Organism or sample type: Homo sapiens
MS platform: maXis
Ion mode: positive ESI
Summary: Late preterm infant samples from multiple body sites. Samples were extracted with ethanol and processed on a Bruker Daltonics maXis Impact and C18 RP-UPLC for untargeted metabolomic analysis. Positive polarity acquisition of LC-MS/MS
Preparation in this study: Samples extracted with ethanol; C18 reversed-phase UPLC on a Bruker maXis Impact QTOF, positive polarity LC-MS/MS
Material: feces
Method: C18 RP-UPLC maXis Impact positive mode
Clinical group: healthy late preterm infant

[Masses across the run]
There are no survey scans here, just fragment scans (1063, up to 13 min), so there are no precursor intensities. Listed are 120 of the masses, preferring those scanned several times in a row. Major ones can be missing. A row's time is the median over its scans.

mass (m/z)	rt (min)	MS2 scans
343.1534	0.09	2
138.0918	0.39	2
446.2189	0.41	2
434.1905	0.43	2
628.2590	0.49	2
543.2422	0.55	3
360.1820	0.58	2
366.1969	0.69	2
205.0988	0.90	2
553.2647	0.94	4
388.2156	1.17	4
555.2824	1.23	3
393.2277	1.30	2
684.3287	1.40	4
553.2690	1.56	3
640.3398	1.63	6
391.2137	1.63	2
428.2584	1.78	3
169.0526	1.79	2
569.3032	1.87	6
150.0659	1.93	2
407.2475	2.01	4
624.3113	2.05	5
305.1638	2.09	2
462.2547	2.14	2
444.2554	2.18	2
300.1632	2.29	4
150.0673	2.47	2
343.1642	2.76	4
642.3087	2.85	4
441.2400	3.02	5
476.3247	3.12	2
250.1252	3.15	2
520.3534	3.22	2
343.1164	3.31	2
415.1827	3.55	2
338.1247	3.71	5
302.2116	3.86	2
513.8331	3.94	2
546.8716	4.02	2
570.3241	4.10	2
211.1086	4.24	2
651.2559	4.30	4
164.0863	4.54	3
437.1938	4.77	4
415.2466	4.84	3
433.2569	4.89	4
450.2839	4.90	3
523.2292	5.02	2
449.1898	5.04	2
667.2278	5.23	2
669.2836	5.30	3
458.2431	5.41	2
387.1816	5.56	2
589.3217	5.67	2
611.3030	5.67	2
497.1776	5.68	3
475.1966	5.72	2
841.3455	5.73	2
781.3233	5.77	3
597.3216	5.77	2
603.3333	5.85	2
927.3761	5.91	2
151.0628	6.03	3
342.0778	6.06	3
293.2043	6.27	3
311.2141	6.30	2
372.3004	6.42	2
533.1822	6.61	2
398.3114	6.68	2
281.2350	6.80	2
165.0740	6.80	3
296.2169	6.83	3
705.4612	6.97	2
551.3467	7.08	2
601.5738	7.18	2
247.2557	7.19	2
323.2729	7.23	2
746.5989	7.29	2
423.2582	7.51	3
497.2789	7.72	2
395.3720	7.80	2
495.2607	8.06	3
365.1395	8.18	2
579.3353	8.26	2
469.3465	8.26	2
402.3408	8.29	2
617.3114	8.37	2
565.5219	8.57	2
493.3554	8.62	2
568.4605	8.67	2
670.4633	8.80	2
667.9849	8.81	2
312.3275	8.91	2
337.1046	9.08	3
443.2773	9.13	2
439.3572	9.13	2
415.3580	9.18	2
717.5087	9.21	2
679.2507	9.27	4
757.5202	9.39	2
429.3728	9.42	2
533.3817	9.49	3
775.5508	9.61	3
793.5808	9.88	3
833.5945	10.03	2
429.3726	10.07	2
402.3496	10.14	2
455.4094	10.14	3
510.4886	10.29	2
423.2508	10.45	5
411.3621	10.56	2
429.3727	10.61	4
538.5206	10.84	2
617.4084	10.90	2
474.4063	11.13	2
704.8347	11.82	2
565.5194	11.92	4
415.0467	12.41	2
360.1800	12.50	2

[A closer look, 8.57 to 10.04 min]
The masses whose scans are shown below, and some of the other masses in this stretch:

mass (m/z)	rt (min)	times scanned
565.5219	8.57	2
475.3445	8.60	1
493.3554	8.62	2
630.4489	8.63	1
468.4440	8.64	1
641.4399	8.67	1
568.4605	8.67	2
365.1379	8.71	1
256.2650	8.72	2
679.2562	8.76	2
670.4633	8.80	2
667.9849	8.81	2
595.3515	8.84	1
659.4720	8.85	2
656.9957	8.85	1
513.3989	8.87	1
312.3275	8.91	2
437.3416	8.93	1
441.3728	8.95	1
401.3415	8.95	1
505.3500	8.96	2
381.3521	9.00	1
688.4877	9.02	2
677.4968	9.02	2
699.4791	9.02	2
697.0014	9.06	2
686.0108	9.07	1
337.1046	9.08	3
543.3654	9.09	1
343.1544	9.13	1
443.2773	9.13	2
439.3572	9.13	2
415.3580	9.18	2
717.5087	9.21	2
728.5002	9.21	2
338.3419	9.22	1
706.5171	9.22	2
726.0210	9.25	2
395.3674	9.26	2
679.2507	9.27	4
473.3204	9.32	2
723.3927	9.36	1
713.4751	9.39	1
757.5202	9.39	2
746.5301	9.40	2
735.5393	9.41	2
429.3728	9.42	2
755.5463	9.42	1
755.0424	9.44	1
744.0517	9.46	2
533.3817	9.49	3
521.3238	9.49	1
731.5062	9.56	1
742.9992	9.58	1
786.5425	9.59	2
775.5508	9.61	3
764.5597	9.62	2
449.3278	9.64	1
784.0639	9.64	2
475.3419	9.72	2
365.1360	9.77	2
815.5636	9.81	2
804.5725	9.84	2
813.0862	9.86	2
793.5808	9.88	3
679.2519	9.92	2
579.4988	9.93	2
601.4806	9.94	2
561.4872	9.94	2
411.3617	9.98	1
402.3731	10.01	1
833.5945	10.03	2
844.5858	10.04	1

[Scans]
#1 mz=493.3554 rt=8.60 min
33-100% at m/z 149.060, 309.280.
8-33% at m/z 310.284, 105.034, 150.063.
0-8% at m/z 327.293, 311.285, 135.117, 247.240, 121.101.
C29H49O6+; most likely C29H48O6 as [M+H]+. No structure assigned.
Possible structures for C29H48O6 [M+H]+ (probability):
CCCCCCC(O)CCCCCCCCCCC(=O)OCCOCCOC(=O)c1ccccc1 (in silico) (20%)
other (80%)
Assigned peaks:
105.034 C7H5O+
149.060 C9H9O2+
309.280 C20H37O2+

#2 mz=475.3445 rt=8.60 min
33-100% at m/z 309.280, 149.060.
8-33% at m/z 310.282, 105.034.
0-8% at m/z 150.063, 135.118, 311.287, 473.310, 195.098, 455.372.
Appears at about the same time as scan 1, and together they fit one molecule, C29H48O6, as [M+H]+ there and [M+H-H2O]+ here. Without that clue: Tentatively 2-[2-[(Z)-octadec-9-enoyl]oxyethoxy]ethyl benzoate, CCCCCCCCC=CCCCCCCCC(=O)OCCOCCOC(=O)c1ccccc1 or a related isomer (C29H46O5, [M+H]+). Class: Benzene and substituted derivatives.
Possible structures for C29H46O5 [M+H]+ (probability):
2-[2-[(Z)-octadec-9-enoyl]oxyethoxy]ethyl benzoate, CCCCCCCCC=CCCCCCCCC(=O)OCCOCCOC(=O)c1ccccc1 (42%)
other (58%)
Assigned peaks:
105.034 C7H5O+
149.060 C9H9O2+
309.280 C20H37O2+

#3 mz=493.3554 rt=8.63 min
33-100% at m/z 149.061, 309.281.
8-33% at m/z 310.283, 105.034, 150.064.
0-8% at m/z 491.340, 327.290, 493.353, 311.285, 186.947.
C29H49O6+; most likely C29H48O6 as [M+H]+. No structure assigned. A better scan would help confirm this.
Possible structures for C29H48O6 [M+H]+ (probability):
CCCCCCC(O)CCCCCCCCCCC(=O)OCCOCCOC(=O)c1ccccc1 (in silico) (18%)
other (82%)
Assigned peaks:
105.034 C7H5O+
149.061 C9H9O2+
309.281 C20H37O2+
493.353 C29H49O6+ precursor

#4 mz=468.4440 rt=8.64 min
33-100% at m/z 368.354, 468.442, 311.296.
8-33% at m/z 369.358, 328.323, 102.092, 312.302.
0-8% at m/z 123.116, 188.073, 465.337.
Tentatively CCCCCCCCCCCCCCCCCC(=O)OCCN1C(C)(C)CC(O)CC1(C)C or a related isomer (C29H57NO3, [M+H]+). Class: Fatty Acyls.
Assigned peaks:
102.092 C5H12NO+
123.116 C9H15+
311.296 C20H39O2+
328.323 C20H42NO2+
368.354 C23H46NO2+
468.442 C29H58NO3+ precursor

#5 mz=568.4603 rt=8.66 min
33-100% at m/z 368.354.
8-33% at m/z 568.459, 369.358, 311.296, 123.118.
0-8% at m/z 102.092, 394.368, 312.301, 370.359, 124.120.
C33H62NO6+; most likely C33H61NO6 as [M+H]+. No structure assigned.
Possible structures for C33H61NO6 [M+H]+ (probability):
CCCCCCCCCCCCCCCCCC(=O)OCCN1C(C)(C)CC(OC(=O)CCC(=O)O)CC1(C)C (in silico) (21%)
other (79%)
Assigned peaks:
102.092 C5H12NO+
123.118 C9H15+
311.296 C20H39O2+
368.354 C23H46NO2+
394.368 C25H48NO2+
568.459 C33H62NO6+ precursor

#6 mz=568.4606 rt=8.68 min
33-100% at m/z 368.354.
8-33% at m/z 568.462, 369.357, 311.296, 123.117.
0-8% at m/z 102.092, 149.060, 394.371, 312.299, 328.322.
C33H62NO6+; most likely C33H61NO6 as [M+H]+. No structure assigned.
Possible structures for C33H61NO6 [M+H]+ (probability):
CCCCCCCCCCCCCCCCCC(=O)OCCN1C(C)(C)CC(OC(=O)CCC(=O)O)CC1(C)C (in silico) (22%)
other (78%)
Assigned peaks:
102.092 C5H12NO+
123.117 C9H15+
149.060 C9H9O2+
311.296 C20H39O2+
368.354 C23H46NO2+
394.371 C25H48NO2+
568.462 C33H62NO6+ precursor

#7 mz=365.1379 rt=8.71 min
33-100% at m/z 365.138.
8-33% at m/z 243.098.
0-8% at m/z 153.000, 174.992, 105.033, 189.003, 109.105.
Tentative composition C20H22NaO5+. A better scan would help confirm this.
Assigned peaks:
243.098 C13H16NaO3+
365.138 C20H22NaO5+ precursor

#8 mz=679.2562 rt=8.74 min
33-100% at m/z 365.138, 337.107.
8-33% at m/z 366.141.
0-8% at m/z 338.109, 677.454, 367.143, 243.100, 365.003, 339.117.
Formula candidates: C40H39O10+, score 0.19. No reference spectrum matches.

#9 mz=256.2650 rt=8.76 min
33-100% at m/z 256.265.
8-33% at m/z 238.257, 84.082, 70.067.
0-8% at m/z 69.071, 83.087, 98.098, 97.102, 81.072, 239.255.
C16H34NO+; most likely C16H33NO as [M+H]+. No structure assigned.
Assigned peaks:
69.071 C5H9+
70.067 C4H8N+
81.072 C6H9+
83.087 C6H11+
84.082 C5H10N+
97.102 C7H13+
98.098 C6H12N+
256.265 C16H34NO+ precursor

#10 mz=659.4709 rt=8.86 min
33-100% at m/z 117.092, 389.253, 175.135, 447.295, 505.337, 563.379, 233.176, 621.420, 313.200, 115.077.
Formula candidates: C43H63O5+, score 0.21. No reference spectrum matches.

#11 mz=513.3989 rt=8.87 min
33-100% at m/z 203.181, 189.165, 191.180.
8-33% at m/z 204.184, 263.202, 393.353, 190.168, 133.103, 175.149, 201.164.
Composition C33H53O4+; not identified further. Class: Prenol lipids.
Assigned peaks:
133.103 C10H13+
175.149 C13H19+
189.165 C14H21+
191.180 C14H23+
201.164 C15H21+
203.181 C15H23+
263.202 C17H27O2+
393.353 C29H45+

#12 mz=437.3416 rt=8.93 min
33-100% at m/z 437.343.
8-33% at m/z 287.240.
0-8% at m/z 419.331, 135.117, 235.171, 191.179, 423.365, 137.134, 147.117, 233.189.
Tentative composition C30H45O2+.
Assigned peaks:
135.117 C10H15+
137.134 C10H17+
147.117 C11H15+
191.179 C14H23+
233.189 C16H25O+
235.171 C15H23O2+
287.240 C20H31O+
419.331 C30H43O+ (H2O lost)
437.343 C30H45O2+ precursor

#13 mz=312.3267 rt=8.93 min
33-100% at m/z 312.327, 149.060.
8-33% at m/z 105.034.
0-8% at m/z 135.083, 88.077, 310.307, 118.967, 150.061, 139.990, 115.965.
Composition C20H42NO+; not identified further. A better scan would help confirm this.

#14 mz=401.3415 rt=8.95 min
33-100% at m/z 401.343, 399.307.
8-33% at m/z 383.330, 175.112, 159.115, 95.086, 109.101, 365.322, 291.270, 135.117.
Losses from the precursor: H2O to 383.330, 2 H2O to 365.322. No confident formula. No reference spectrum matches.

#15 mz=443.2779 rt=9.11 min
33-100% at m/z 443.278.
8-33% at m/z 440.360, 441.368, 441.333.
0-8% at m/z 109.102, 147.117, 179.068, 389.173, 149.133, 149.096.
No confident formula. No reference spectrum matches.

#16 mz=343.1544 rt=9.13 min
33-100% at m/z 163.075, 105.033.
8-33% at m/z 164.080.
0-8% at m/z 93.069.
Tentatively Di(propylene glycol) dibenzoate, CC(COCC(C)OC(=O)c1ccccc1)OC(=O)c1ccccc1 (C20H22O5, [M+H]+). Class: Benzene and substituted derivatives.
Possible structures for C20H22O5 [M+H]+ (probability):
Di(propylene glycol) dibenzoate, CC(COCC(C)OC(=O)c1ccccc1)OC(=O)c1ccccc1 (61%)
2-(2-benzoyloxypropoxy)propyl benzoate, CC(COC(=O)c1ccccc1)OCC(C)OC(=O)c1ccccc1 (11%)
3-(3-benzoyloxypropoxy)propyl benzoate, O=C(OCCCOCCCOC(=O)c1ccccc1)c1ccccc1 (10%)
2-(1-benzoyloxypropan-2-yloxy)propyl benzoate, CC(COC(=O)c1ccccc1)OC(C)COC(=O)c1ccccc1 (9%)
other (9%)
Assigned peaks:
105.033 C7H5O+
163.075 C10H11O2+

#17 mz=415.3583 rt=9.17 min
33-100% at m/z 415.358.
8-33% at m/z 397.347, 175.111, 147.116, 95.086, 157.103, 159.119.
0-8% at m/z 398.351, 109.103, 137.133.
C28H47O2+; most likely C28H46O2 as [M+H]+. No structure assigned. A better scan would help confirm this.
Possible structures for C28H46O2 [M+H]+ (probability):
CC(C)C(C)CCC(C)C1CCC2C3C(C=O)=C4CC(O)CCC4(C)C3CCC12C (7%)
7-Ketocampesterol, CC(C)C(C)CCC(C)C1CCC2C3C(=O)C=C4CC(O)CCC4(C)C3CCC12C (4%)
CCC(CCCC1CCC2C3C(=O)C=C4CC(O)CCC4(C)C3CCC12C)C(C)C (3%)
CC(CCCC(C)(C)C)C1CCC2C3C(=O)C=C4CC(O)CCC4(C)C3CCC12C (3%)
other (83%)
Assigned peaks:
95.086 C7H11+
109.103 C8H13+
137.133 C10H17+
147.116 C11H15+
157.103 C12H13+
159.119 C12H15+
175.111 C12H15O+
397.347 C28H45O+ (H2O lost)
415.358 C28H47O2+ precursor

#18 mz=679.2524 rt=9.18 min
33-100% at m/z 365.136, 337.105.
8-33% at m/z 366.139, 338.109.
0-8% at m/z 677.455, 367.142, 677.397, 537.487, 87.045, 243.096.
Formula candidates: C40H39O10+, score 0.09. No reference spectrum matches.

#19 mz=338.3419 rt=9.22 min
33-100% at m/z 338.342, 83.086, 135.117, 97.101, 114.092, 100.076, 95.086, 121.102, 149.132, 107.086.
C22H44NO+; most likely C22H43NO as [M+H]+. No structure assigned. Class: Fatty Acyls.
Assigned peaks:
83.086 C6H11+
95.086 C7H11+
97.101 C7H13+
100.076 C5H10NO+
107.086 C8H11+
114.092 C6H12NO+
121.102 C9H13+
135.117 C10H15+
149.132 C11H17+
338.342 C22H44NO+ precursor

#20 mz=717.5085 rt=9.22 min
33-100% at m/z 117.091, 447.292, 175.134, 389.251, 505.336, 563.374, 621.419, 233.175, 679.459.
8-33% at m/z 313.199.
No confident formula. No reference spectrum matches.

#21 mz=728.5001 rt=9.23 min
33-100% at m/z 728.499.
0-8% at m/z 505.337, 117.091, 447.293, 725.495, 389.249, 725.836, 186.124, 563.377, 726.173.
Formula candidates: C39H70NO11+, score 0.13. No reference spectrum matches.

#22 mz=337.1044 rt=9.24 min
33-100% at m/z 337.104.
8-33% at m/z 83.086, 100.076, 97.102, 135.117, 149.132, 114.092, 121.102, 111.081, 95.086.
Tentative composition C18H18NaO5+. A better scan would help confirm this.
Assigned peaks:
83.086 C6H11+
95.086 C7H11+
97.102 C7H13+
111.081 C7H11O+
121.102 C9H13+
135.117 C10H15+
337.104 C18H18NaO5+ precursor

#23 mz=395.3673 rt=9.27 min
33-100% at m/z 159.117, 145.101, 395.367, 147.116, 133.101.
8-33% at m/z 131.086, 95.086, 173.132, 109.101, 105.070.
Tentative composition C29H47+. Class: Steroids and steroid derivatives.
Possible structures (probability):
Ikshusterol, CCC(CCC(C)C1CCC2C3C(O)C=C4CC(O)CCC4(C)C3CCC12C)C(C)C as [M+H-2H2O]+ (19%)
Stigmast-4-ene-3,6-diol, CCC(CCC(C)C1CCC2C3CC(O)C4=CC(O)CCC4(C)C3CCC12C)C(C)C as [M+H-2H2O]+ (4%)
CCC(CCC(C)C1CCC2C3C=CC4=CC=CCC4(C)C3CCC12C)C(C)C as [M+H]+ (4%)
other (73%)
Assigned peaks:
95.086 C7H11+
105.070 C8H9+
109.101 C8H13+
131.086 C10H11+
133.101 C10H13+
145.101 C11H13+
147.116 C11H15+
159.117 C12H15+
173.132 C13H17+
395.367 C29H47+ precursor

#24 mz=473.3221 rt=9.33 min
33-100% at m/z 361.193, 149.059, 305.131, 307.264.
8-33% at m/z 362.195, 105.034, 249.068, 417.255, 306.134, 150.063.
Composition C29H46O3P+; not identified further. A better scan would help confirm this.

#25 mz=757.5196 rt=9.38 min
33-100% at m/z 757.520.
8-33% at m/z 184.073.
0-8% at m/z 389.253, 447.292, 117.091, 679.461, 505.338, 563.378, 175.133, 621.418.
Tentative composition C42H75N2NaO6P+. Another ion of the same compound would help confirm this.
Assigned peaks:
117.091 C6H13O2+
175.133 C9H19O3+
757.520 C42H75N2NaO6P+ precursor

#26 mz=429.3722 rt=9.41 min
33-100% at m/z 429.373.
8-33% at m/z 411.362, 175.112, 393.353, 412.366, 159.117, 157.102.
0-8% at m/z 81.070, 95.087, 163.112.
Tentatively CCC(CCC(C)C1CCC2C3C(=O)C=C4CC(O)CCC4(C)C3CCC12C)C(C)C or a related isomer (C29H48O2, [M+H]+). Class: Steroids and steroid derivatives.
Possible structures for C29H48O2 [M+H]+ (probability):
CCC(CCC(C)C1CCC2C3C(=O)C=C4CC(O)CCC4(C)C3CCC12C)C(C)C (24%)
6alpha-hydroxystigmast-4-en-3-one, CCC(CCC(C)C1CCC2C3CC(O)C4=CC(=O)CCC4(C)C3CCC12C)C(C)C (10%)
CCC(CCC(C)C1CCC2C3C(C=O)=C4CC(O)CCC4(C)C3CCC12C)C(C)C (5%)
other (61%)
Assigned peaks:
81.070 C6H9+
95.087 C7H11+
157.102 C12H13+
159.117 C12H15+
163.112 C11H15O+
175.112 C12H15O+
393.353 C29H45+ (2 H2O lost)
411.362 C29H47O+ (H2O lost)
429.373 C29H49O2+ precursor

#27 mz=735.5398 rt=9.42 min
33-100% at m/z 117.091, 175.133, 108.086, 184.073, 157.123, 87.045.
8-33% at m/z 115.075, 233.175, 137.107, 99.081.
Tentative composition C42H76N2O6P+. A better scan would help confirm this.
Assigned peaks:
87.045 C4H7O2+
99.081 C6H11O+
115.075 C6H11O2+
117.091 C6H13O2+
137.107 C8H13N2+
157.123 C9H17O2+
175.133 C9H19O3+
184.073 C5H15NO4P+

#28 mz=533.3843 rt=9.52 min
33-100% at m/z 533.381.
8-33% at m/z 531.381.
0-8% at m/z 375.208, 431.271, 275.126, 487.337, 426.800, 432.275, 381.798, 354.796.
Tentative composition C30H54NaO6+. Another ion of the same compound would help confirm this.

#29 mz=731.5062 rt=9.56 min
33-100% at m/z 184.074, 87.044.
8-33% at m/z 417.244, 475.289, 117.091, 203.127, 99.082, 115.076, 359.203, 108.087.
Fragments with one fitting formula: 87.044 C4H7O2+. No confident formula. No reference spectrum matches.

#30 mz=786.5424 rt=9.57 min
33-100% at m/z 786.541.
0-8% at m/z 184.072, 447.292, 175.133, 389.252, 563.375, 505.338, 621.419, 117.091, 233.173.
Tentative composition C44H78NNaO7P+. Another ion of the same compound would help confirm this.
Assigned peaks:
117.091 C6H13O2+
175.133 C9H19O3+
233.173 C12H25O4+
786.541 C44H78NNaO7P+ precursor

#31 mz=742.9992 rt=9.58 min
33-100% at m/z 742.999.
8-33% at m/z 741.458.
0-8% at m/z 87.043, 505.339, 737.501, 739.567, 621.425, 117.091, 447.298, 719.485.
Fragments with one fitting formula: 87.043 C4H7O2+. No confident formula. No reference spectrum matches.

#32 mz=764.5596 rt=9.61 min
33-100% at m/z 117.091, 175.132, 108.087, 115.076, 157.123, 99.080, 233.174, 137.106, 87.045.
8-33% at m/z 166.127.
A weak lead: PC O-36:6, C44H78NO7P, [M+H]+. A better scan would help confirm this.
Assigned peaks:
87.045 C4H7O2+
99.080 C6H11O+
115.076 C6H11O2+
117.091 C6H13O2+
157.123 C9H17O2+
175.132 C9H19O3+
233.174 C12H25O4+

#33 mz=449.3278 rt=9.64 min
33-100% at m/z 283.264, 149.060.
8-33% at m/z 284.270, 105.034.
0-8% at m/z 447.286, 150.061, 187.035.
Likely 2-(2-hexadecanoyloxyethoxy)ethyl benzoate, CCCCCCCCCCCCCCCC(=O)OCCOCCOC(=O)c1ccccc1 or a close isomer (C27H44O5, [M+H]+).
Assigned peaks:
105.034 C7H5O+
149.060 C9H9O2+
283.264 C18H35O2+

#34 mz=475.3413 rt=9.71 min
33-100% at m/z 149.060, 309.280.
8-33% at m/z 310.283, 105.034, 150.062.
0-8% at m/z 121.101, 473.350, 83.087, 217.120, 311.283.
Tentatively 2-[2-[(Z)-octadec-9-enoyl]oxyethoxy]ethyl benzoate, CCCCCCCCC=CCCCCCCCC(=O)OCCOCCOC(=O)c1ccccc1 or a related isomer (C29H46O5, [M+H]+). Class: Benzene and substituted derivatives.
Assigned peaks:
105.034 C7H5O+
149.060 C9H9O2+
309.280 C20H37O2+

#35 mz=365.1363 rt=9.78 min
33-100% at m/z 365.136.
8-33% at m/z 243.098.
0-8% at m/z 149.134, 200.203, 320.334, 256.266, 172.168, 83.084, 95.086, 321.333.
Tentative composition C20H22NaO5+. A better scan would help confirm this.
Assigned peaks:
83.084 C6H11+
95.086 C7H11+
149.134 C11H17+
243.098 C13H16NaO3+
365.136 C20H22NaO5+ precursor

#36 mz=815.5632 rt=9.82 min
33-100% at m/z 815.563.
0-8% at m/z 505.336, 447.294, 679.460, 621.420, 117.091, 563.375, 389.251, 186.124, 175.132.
Tentative composition C46H81NaO8P+. Another ion of the same compound would help confirm this.
Assigned peaks:
117.091 C6H13O2+
175.132 C9H19O3+
815.563 C46H81NaO8P+ precursor

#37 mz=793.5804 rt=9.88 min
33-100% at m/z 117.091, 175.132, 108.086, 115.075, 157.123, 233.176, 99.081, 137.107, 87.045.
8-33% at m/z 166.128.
Tentative composition C46H82O8P+. Another ion of the same compound would help confirm this.
Assigned peaks:
87.045 C4H7O2+
99.081 C6H11O+
115.075 C6H11O2+
117.091 C6H13O2+
157.123 C9H17O2+
175.132 C9H19O3+
233.176 C12H25O4+

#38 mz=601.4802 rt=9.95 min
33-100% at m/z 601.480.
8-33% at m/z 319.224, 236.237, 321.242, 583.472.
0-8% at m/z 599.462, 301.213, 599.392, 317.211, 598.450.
Tentative composition C36H66NaO5+. A better scan would help confirm this.

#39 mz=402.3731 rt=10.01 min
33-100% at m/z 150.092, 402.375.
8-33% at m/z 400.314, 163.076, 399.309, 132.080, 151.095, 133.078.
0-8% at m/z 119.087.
Tentative composition C25H49NNaO+. Another ion of the same compound would help confirm this.

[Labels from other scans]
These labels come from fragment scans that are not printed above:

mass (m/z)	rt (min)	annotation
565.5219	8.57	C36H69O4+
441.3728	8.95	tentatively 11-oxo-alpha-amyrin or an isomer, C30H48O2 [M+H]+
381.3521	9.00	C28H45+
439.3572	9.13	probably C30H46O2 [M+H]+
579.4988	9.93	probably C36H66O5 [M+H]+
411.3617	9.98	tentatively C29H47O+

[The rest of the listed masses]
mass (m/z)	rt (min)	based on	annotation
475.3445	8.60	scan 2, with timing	tentatively 2-[2-[(Z)-octadec-9-enoyl]oxyethoxy]ethyl benzoate or an isomer, C29H46O5 [M+H]+, usually a lab contaminant, though it may just be [M+H-H2O]+ of the molecule that gives 493.3554 (C29H48O6)
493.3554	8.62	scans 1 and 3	probably C29H48O6 [M+H]+
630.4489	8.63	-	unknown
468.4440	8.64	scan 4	tentatively CCCCCCCCCCCCCCCCCC(=O)OCCN1C(C)(C)CC(O)CC1(C)C or an isomer, C29H57NO3 [M+H]+, usually a lab contaminant
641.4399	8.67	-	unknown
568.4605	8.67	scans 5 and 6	probably C33H61NO6 [M+H]+
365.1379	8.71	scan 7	tentatively C20H22NaO5+
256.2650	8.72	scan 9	probably C16H33NO [M+H]+
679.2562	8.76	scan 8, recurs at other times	unknown (perhaps background, or a peak's tail)
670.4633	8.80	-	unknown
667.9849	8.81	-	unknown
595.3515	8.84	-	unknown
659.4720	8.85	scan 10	unknown
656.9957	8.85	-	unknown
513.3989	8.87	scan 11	C33H53O4+
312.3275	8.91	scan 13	probably C20H42NO+
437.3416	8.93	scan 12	tentatively C30H45O2+
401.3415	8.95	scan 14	unknown
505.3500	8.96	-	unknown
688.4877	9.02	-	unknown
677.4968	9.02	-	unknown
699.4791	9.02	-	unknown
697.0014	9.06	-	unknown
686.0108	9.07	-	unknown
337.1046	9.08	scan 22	tentatively C18H18NaO5+
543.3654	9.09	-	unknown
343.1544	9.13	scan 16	tentatively Di(propylene glycol) dibenzoate, C20H22O5 [M+H]+, usually a lab contaminant
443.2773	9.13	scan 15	unknown
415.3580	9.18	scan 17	probably C28H46O2 [M+H]+
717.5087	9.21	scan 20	unknown
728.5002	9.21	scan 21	unknown
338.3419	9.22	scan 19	probably C22H43NO [M+H]+
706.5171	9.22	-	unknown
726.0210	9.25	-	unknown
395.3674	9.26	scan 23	tentatively C29H47+
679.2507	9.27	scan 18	unknown
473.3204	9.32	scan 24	probably C29H46O3P+
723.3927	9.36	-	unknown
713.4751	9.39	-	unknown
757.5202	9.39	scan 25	tentatively C42H75N2NaO6P+
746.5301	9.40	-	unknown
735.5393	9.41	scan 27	tentatively C42H76N2O6P+
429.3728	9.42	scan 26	tentatively CCC(CCC(C)C1CCC2C3C(=O)C=C4CC(O)CCC4(C)C3CCC12C)C(C)C or an isomer, C29H48O2 [M+H]+
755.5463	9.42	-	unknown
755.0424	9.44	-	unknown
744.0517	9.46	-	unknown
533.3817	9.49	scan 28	tentatively C30H54NaO6+
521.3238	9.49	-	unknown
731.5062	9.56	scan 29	unknown
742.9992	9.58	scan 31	unknown
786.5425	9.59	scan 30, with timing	probably [M+Na]+ of the molecule that gives 764.5597 (tentatively PC O-36:6)
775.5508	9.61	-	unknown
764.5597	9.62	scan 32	tentatively PC O-36:6, C44H78NO7P [M+H]+
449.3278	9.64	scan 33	likely 2-(2-hexadecanoyloxyethoxy)ethyl benzoate or an isomer, C27H44O5 [M+H]+, usually a lab contaminant
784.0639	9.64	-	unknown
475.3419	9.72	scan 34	tentatively 2-[2-[(Z)-octadec-9-enoyl]oxyethoxy]ethyl benzoate or an isomer, C29H46O5 [M+H]+, usually a lab contaminant
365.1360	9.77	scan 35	tentatively C20H22NaO5+
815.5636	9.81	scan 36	tentatively C46H81NaO8P+
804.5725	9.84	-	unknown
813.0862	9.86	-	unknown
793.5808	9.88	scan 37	tentatively C46H82O8P+
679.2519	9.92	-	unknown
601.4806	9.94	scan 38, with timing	probably [M+Na]+ of the molecule that gives 579.4988 (C36H66O5)
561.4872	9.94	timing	probably [M+H-H2O]+ of the molecule that gives 579.4988 (C36H66O5)
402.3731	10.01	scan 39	tentatively C25H49NNaO+
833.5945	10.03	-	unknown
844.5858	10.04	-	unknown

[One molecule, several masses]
- At 9.62 min, 2 masses probably come from one molecule, tentatively PC O-36:6 (C44H78NO7P): 764.5597 [M+H]+ and 786.5425 [M+Na]+.
- At 9.93 min, 3 masses probably come from one molecule, C36H66O5: 579.4988 [M+H]+, 601.4806 [M+Na]+ and 561.4872 [M+H-H2O]+.